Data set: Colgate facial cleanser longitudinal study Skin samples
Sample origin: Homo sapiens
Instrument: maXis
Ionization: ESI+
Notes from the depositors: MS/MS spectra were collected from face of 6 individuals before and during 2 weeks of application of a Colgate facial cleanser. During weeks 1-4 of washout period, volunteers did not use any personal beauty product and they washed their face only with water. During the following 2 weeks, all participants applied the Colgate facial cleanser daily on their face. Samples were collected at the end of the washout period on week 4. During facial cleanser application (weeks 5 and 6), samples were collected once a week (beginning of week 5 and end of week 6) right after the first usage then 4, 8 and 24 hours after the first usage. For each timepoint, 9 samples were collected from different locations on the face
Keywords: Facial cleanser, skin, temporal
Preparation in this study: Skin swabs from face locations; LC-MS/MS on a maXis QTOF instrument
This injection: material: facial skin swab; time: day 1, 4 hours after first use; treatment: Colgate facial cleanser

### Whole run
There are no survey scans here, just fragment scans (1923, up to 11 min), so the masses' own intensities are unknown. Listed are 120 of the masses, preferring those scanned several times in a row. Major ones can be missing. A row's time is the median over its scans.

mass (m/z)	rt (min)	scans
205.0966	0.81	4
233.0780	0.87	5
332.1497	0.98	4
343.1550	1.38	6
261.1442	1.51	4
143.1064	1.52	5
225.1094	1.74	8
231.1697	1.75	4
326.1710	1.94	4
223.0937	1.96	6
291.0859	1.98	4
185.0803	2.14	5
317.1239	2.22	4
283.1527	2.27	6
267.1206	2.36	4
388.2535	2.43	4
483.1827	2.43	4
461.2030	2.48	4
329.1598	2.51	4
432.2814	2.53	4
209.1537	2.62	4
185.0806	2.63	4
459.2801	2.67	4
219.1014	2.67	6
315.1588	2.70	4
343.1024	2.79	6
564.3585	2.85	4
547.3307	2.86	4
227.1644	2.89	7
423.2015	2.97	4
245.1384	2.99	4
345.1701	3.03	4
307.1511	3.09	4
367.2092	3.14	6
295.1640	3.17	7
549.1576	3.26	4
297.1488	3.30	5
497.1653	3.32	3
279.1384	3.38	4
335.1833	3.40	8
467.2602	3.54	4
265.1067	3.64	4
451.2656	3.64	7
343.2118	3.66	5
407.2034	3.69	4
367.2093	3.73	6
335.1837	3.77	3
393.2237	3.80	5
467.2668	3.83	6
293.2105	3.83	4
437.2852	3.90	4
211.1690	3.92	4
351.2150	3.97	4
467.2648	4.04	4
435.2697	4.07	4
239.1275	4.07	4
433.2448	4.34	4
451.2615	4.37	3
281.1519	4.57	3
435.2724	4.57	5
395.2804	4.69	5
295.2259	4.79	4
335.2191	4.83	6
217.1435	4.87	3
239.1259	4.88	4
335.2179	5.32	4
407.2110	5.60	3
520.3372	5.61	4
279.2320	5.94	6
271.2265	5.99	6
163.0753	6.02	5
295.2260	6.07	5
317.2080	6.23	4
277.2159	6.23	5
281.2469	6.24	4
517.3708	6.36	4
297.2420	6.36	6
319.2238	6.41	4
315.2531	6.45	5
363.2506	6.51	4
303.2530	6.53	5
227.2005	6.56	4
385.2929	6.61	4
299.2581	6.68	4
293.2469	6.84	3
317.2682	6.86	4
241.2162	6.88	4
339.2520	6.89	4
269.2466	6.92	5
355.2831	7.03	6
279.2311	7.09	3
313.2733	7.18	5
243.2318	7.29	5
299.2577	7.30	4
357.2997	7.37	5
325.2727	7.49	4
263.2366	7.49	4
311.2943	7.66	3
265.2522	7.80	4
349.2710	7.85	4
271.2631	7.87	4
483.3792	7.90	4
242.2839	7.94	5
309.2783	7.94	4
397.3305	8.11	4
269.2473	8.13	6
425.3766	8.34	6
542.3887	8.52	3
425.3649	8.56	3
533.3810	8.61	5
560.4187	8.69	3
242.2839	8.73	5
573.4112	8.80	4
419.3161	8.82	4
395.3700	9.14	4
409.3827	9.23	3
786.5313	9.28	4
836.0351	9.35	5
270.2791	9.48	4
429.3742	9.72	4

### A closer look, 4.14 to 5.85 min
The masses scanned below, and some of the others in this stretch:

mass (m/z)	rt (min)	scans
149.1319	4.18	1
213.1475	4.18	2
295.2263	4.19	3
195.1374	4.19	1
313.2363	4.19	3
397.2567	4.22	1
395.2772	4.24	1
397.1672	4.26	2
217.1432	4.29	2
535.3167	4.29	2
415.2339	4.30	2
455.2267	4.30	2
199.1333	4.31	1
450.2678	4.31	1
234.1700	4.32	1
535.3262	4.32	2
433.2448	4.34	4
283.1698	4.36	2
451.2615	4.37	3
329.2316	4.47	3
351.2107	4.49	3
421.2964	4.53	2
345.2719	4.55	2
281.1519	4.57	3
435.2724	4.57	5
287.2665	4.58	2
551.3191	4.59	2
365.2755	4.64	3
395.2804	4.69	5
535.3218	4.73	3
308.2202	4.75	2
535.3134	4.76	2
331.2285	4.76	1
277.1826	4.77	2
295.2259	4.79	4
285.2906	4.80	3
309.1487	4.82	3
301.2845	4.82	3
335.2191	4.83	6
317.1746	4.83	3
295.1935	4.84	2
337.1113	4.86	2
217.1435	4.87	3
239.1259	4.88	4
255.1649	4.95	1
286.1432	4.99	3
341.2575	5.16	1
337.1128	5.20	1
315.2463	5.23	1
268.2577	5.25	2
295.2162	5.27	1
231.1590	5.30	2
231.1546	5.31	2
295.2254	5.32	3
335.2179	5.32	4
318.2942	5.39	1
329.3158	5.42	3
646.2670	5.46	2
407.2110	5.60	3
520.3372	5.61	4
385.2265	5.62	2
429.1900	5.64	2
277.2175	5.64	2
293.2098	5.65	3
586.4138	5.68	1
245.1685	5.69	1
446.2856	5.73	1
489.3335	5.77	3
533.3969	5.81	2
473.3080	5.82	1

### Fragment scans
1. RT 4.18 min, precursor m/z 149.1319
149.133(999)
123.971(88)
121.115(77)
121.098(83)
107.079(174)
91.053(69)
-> Tentative composition C11H17+.

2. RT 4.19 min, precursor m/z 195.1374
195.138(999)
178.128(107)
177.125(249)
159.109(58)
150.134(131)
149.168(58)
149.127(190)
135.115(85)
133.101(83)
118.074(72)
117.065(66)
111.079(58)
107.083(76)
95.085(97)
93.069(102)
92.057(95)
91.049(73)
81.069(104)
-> The ion is C12H19O2+.

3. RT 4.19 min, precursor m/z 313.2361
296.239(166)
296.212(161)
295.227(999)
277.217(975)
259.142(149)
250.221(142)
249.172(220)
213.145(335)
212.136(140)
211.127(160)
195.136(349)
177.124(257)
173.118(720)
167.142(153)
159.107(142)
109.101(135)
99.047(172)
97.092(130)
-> C18H33O4+; most likely C18H32O4 as [M+H]+. No structure assigned.

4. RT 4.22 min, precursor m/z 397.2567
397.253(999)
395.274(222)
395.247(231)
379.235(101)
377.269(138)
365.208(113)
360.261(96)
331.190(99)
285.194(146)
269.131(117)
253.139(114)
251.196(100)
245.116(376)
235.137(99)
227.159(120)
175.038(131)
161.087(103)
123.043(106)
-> Tentative composition C20H38NaO6+. Another ion of the same compound would help confirm this.

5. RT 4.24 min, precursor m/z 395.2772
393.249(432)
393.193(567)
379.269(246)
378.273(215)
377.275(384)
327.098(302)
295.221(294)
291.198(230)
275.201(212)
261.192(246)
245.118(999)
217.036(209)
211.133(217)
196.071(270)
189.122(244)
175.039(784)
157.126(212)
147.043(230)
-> The ion is C23H39O5+. A better scan would help confirm this. Much of the strong signal is not assigned to this ion.

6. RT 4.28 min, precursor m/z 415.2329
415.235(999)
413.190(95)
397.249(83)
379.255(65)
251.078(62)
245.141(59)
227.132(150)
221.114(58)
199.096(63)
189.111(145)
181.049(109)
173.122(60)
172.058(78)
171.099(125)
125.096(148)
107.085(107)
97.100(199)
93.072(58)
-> Tentative composition C21H35O8+. Another ion of the same compound would help confirm this.

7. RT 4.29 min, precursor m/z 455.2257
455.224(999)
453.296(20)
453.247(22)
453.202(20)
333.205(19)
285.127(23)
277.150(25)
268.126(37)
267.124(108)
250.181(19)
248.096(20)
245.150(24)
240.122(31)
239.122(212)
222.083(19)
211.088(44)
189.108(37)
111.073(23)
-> Tentative composition C21H36NaO9+. Another ion of the same compound would help confirm this.

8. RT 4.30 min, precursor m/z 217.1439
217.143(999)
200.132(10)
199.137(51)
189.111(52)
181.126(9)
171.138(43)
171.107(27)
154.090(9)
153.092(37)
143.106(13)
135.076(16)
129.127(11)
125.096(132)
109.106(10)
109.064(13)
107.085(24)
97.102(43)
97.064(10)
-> Tentatively azelaic acid monoethyl ester, CCOC(=O)CCCCCCCC(=O)O (C11H20O4, [M+H]+).
Fragment ions: 97.064 C6H9O+ | 97.102 C7H13+ | 107.085 C8H11+ | 109.064 C7H9O+ | 125.096 C8H13O+ (C3H8O3 lost) | 129.127 C8H17O+ (C3H4O3 lost) | 143.106 C8H15O2+ (C3H6O2 lost) | 153.092 C9H13O2+ | 171.138 C10H19O2+ (CH2O2 lost) | 189.111 C9H17O4+ (C2H4 lost) | 217.143 precursor
Ranked candidates for C11H20O4 [M+H]+: azelaic acid monoethyl ester, CCOC(=O)CCCCCCCC(=O)O 0.69 | something else 0.31

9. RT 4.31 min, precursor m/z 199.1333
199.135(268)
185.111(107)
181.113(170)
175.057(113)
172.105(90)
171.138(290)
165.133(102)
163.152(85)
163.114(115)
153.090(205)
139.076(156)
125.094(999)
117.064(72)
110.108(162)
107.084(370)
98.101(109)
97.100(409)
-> Elutes with scan 8, and the two masses fit one molecule, C11H20O4, as [M+H]+ there and [M+H-H2O]+ here. That would make the ion C11H19O3+.

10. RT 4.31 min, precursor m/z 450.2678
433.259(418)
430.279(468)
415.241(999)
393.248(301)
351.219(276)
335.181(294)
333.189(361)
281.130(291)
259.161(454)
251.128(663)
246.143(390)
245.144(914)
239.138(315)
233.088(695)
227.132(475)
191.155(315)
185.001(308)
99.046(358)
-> The ion is C21H40NO9+. A better scan would help confirm this.

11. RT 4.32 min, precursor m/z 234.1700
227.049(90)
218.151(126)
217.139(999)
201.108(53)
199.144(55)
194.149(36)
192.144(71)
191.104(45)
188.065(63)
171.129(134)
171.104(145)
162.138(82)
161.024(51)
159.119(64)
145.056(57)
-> Elutes with scan 8, and the two masses fit one molecule, C11H20O4, as [M+H]+ there and [M+NH4]+ here. So this ion is probably C11H24NO4+.

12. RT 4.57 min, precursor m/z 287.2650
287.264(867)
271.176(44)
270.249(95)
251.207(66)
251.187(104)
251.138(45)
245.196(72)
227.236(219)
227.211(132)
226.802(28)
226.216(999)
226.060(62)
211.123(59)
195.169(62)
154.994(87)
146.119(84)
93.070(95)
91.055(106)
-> Not annotated.

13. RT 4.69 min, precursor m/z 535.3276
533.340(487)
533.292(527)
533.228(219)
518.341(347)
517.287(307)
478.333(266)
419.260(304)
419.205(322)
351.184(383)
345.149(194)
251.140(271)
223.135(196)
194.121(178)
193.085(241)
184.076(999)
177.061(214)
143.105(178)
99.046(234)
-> Unknown.

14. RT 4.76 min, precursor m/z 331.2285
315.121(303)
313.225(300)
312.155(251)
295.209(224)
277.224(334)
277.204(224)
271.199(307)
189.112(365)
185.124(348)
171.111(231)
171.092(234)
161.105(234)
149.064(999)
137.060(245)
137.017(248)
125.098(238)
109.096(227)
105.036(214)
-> Tentative composition C18H35O3S+. The call may need more than this one scan. Much of the strong signal is not assigned to this ion.

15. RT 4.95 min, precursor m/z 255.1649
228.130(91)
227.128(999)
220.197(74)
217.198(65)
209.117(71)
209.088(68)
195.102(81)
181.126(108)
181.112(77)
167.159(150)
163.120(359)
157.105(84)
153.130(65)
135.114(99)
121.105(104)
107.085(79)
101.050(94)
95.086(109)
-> Unassigned.

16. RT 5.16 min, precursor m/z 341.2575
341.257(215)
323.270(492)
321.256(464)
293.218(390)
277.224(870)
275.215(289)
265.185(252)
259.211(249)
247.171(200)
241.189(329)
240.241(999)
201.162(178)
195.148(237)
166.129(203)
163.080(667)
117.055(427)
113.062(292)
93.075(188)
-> By mass alone: 117.055 C5H9O3+.

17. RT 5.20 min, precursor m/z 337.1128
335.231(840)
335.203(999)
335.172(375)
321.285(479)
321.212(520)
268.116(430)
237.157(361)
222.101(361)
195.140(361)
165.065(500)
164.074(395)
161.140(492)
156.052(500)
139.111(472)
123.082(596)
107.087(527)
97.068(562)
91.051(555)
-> By mass alone: 107.087 C8H11+.

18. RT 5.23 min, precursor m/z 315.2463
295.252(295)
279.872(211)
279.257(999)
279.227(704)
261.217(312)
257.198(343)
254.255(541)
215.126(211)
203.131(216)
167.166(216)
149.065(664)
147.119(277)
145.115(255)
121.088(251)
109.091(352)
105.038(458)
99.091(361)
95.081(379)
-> Neutral losses: 2 H2O to 279.227, 3 H2O to 261.217. By mass alone: 99.091 C5H11N2+.

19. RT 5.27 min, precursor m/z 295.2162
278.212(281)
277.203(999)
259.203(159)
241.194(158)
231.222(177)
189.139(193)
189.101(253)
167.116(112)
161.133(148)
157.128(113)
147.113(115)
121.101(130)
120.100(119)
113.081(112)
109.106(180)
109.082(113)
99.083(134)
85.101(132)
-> By mass alone: 161.133 C12H17+, 121.101 C9H13+, 85.101 C6H13+.

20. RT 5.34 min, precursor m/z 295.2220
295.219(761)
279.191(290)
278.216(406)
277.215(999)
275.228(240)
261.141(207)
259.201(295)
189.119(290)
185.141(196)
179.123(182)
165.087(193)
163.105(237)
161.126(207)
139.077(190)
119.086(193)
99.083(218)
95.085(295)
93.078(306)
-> Neutral losses: 2 H2O to 259.201. By mass alone: 119.086 C9H11+, 95.085 C7H11+.

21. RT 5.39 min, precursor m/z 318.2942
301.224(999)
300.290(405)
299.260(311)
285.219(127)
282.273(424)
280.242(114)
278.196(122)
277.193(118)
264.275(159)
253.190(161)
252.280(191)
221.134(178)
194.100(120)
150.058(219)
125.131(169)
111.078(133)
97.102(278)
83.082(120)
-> Neutral losses: 2 H2O to 282.273. By mass alone: 97.102 C7H13+.

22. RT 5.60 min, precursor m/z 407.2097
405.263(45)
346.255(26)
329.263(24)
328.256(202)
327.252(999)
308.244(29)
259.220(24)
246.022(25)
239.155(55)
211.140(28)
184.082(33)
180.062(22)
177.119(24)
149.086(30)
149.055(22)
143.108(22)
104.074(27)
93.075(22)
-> Tentative composition C17H36NaO7S+. A better scan would help confirm this.
Fragment ions: 327.252 C17H36NaO4+ (SO3 lost)
Ranked candidates for C17H36O7S [M+Na]+: 2-[2-(2-undecoxyethoxy)ethoxy]ethyl hydrogen sulfate, CCCCCCCCCCCOCCOCCOCCOS(=O)(=O)O 0.24 | something else 0.76

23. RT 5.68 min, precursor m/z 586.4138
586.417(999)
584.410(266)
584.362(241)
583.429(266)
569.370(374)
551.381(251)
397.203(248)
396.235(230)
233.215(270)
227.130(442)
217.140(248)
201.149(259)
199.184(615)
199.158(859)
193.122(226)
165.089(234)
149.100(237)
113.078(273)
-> The ion is C28H60NO11+. A better scan would help confirm this.

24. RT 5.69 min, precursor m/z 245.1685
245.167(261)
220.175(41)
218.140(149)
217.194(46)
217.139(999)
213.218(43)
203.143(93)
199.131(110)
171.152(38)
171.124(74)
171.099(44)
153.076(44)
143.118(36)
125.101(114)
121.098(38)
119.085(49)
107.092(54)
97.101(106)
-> Neutral losses: C2H4 to 217.139. By mass alone: 97.101 C7H13+.

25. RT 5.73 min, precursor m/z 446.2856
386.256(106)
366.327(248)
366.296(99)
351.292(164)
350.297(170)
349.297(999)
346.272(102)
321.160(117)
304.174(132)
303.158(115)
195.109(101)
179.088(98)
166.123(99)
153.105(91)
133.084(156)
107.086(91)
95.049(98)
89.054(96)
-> Neutral losses: SO3 to 366.327. By mass alone: 166.123 C10H16NO+, 107.086 C8H11+.

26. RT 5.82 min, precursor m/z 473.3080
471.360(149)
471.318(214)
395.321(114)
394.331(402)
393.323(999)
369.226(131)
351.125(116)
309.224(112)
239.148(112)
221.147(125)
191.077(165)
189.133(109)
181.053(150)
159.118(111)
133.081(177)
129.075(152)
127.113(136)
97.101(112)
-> By mass alone: 159.118 C12H15+, 127.113 C8H15O+, 97.101 C7H13+.

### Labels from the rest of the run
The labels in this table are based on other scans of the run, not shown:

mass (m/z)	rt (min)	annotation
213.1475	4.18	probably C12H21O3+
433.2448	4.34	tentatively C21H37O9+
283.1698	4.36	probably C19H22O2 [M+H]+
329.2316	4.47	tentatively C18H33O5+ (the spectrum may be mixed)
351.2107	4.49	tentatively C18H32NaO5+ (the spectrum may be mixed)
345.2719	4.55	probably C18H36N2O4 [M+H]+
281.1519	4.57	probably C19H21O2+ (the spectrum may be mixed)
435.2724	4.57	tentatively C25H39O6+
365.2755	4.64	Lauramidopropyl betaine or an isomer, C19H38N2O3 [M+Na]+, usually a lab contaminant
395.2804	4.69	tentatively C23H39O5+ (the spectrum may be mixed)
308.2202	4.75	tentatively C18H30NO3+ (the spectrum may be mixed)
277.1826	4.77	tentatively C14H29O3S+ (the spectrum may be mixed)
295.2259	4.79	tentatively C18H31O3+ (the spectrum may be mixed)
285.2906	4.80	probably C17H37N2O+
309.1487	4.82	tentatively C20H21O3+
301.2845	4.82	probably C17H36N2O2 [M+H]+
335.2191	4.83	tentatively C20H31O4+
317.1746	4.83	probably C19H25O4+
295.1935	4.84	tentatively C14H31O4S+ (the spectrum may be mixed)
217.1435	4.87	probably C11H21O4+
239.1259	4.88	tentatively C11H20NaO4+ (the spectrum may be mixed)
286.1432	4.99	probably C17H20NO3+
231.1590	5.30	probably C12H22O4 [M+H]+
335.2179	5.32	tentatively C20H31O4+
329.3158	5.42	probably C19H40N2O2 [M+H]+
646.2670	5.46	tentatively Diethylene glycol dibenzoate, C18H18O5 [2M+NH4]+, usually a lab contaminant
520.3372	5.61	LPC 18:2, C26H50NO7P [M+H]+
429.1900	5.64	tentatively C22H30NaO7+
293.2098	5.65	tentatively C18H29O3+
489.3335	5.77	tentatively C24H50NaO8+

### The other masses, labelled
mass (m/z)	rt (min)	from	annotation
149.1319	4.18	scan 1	tentatively C11H17+
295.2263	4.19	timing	probably [M+H-H2O]+ of the molecule that gives 313.2363 (C18H32O4)
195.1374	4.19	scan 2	probably C12H19O2+
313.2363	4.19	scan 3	probably C18H32O4 [M+H]+
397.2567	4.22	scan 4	tentatively C20H38NaO6+
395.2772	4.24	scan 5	probably C23H39O5+ (the spectrum may be mixed)
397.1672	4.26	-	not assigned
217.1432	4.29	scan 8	tentatively azelaic acid monoethyl ester, C11H20O4 [M+H]+
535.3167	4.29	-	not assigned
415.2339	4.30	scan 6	tentatively C21H35O8+
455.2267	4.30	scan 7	tentatively C21H36NaO9+
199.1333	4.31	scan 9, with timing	probably [M+H-H2O]+ of the molecule that gives 217.1432 (tentatively azelaic acid monoethyl ester)
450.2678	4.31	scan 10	probably C21H40NO9+
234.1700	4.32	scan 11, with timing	probably [M+NH4]+ of the molecule that gives 217.1432 (tentatively azelaic acid monoethyl ester)
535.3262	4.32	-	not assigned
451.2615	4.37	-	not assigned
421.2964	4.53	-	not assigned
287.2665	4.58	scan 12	not assigned
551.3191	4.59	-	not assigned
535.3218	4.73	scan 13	not assigned
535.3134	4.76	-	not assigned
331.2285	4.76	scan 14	tentatively C18H35O3S+ (the spectrum may be mixed)
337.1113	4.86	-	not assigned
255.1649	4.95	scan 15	not assigned
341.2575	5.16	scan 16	not assigned
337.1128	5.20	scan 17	not assigned
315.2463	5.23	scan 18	not assigned
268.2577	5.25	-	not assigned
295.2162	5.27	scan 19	not assigned
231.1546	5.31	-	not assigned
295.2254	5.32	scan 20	not assigned
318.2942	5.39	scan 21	not assigned
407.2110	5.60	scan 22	tentatively C17H36NaO7S+
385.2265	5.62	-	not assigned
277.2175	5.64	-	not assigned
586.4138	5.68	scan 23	probably C28H60NO11+
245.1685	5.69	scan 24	not assigned
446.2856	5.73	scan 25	not assigned
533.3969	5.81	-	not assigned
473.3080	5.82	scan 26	not assigned

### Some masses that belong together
- At 4.19 min, 2 masses probably come from one molecule, C18H32O4: 313.2363 [M+H]+ and 295.2263 [M+H-H2O]+.
- At 4.29 min, 3 masses probably come from one molecule, tentatively azelaic acid monoethyl ester (C11H20O4): 217.1432 [M+H]+, 234.1700 [M+NH4]+ and 199.1333 [M+H-H2O]+.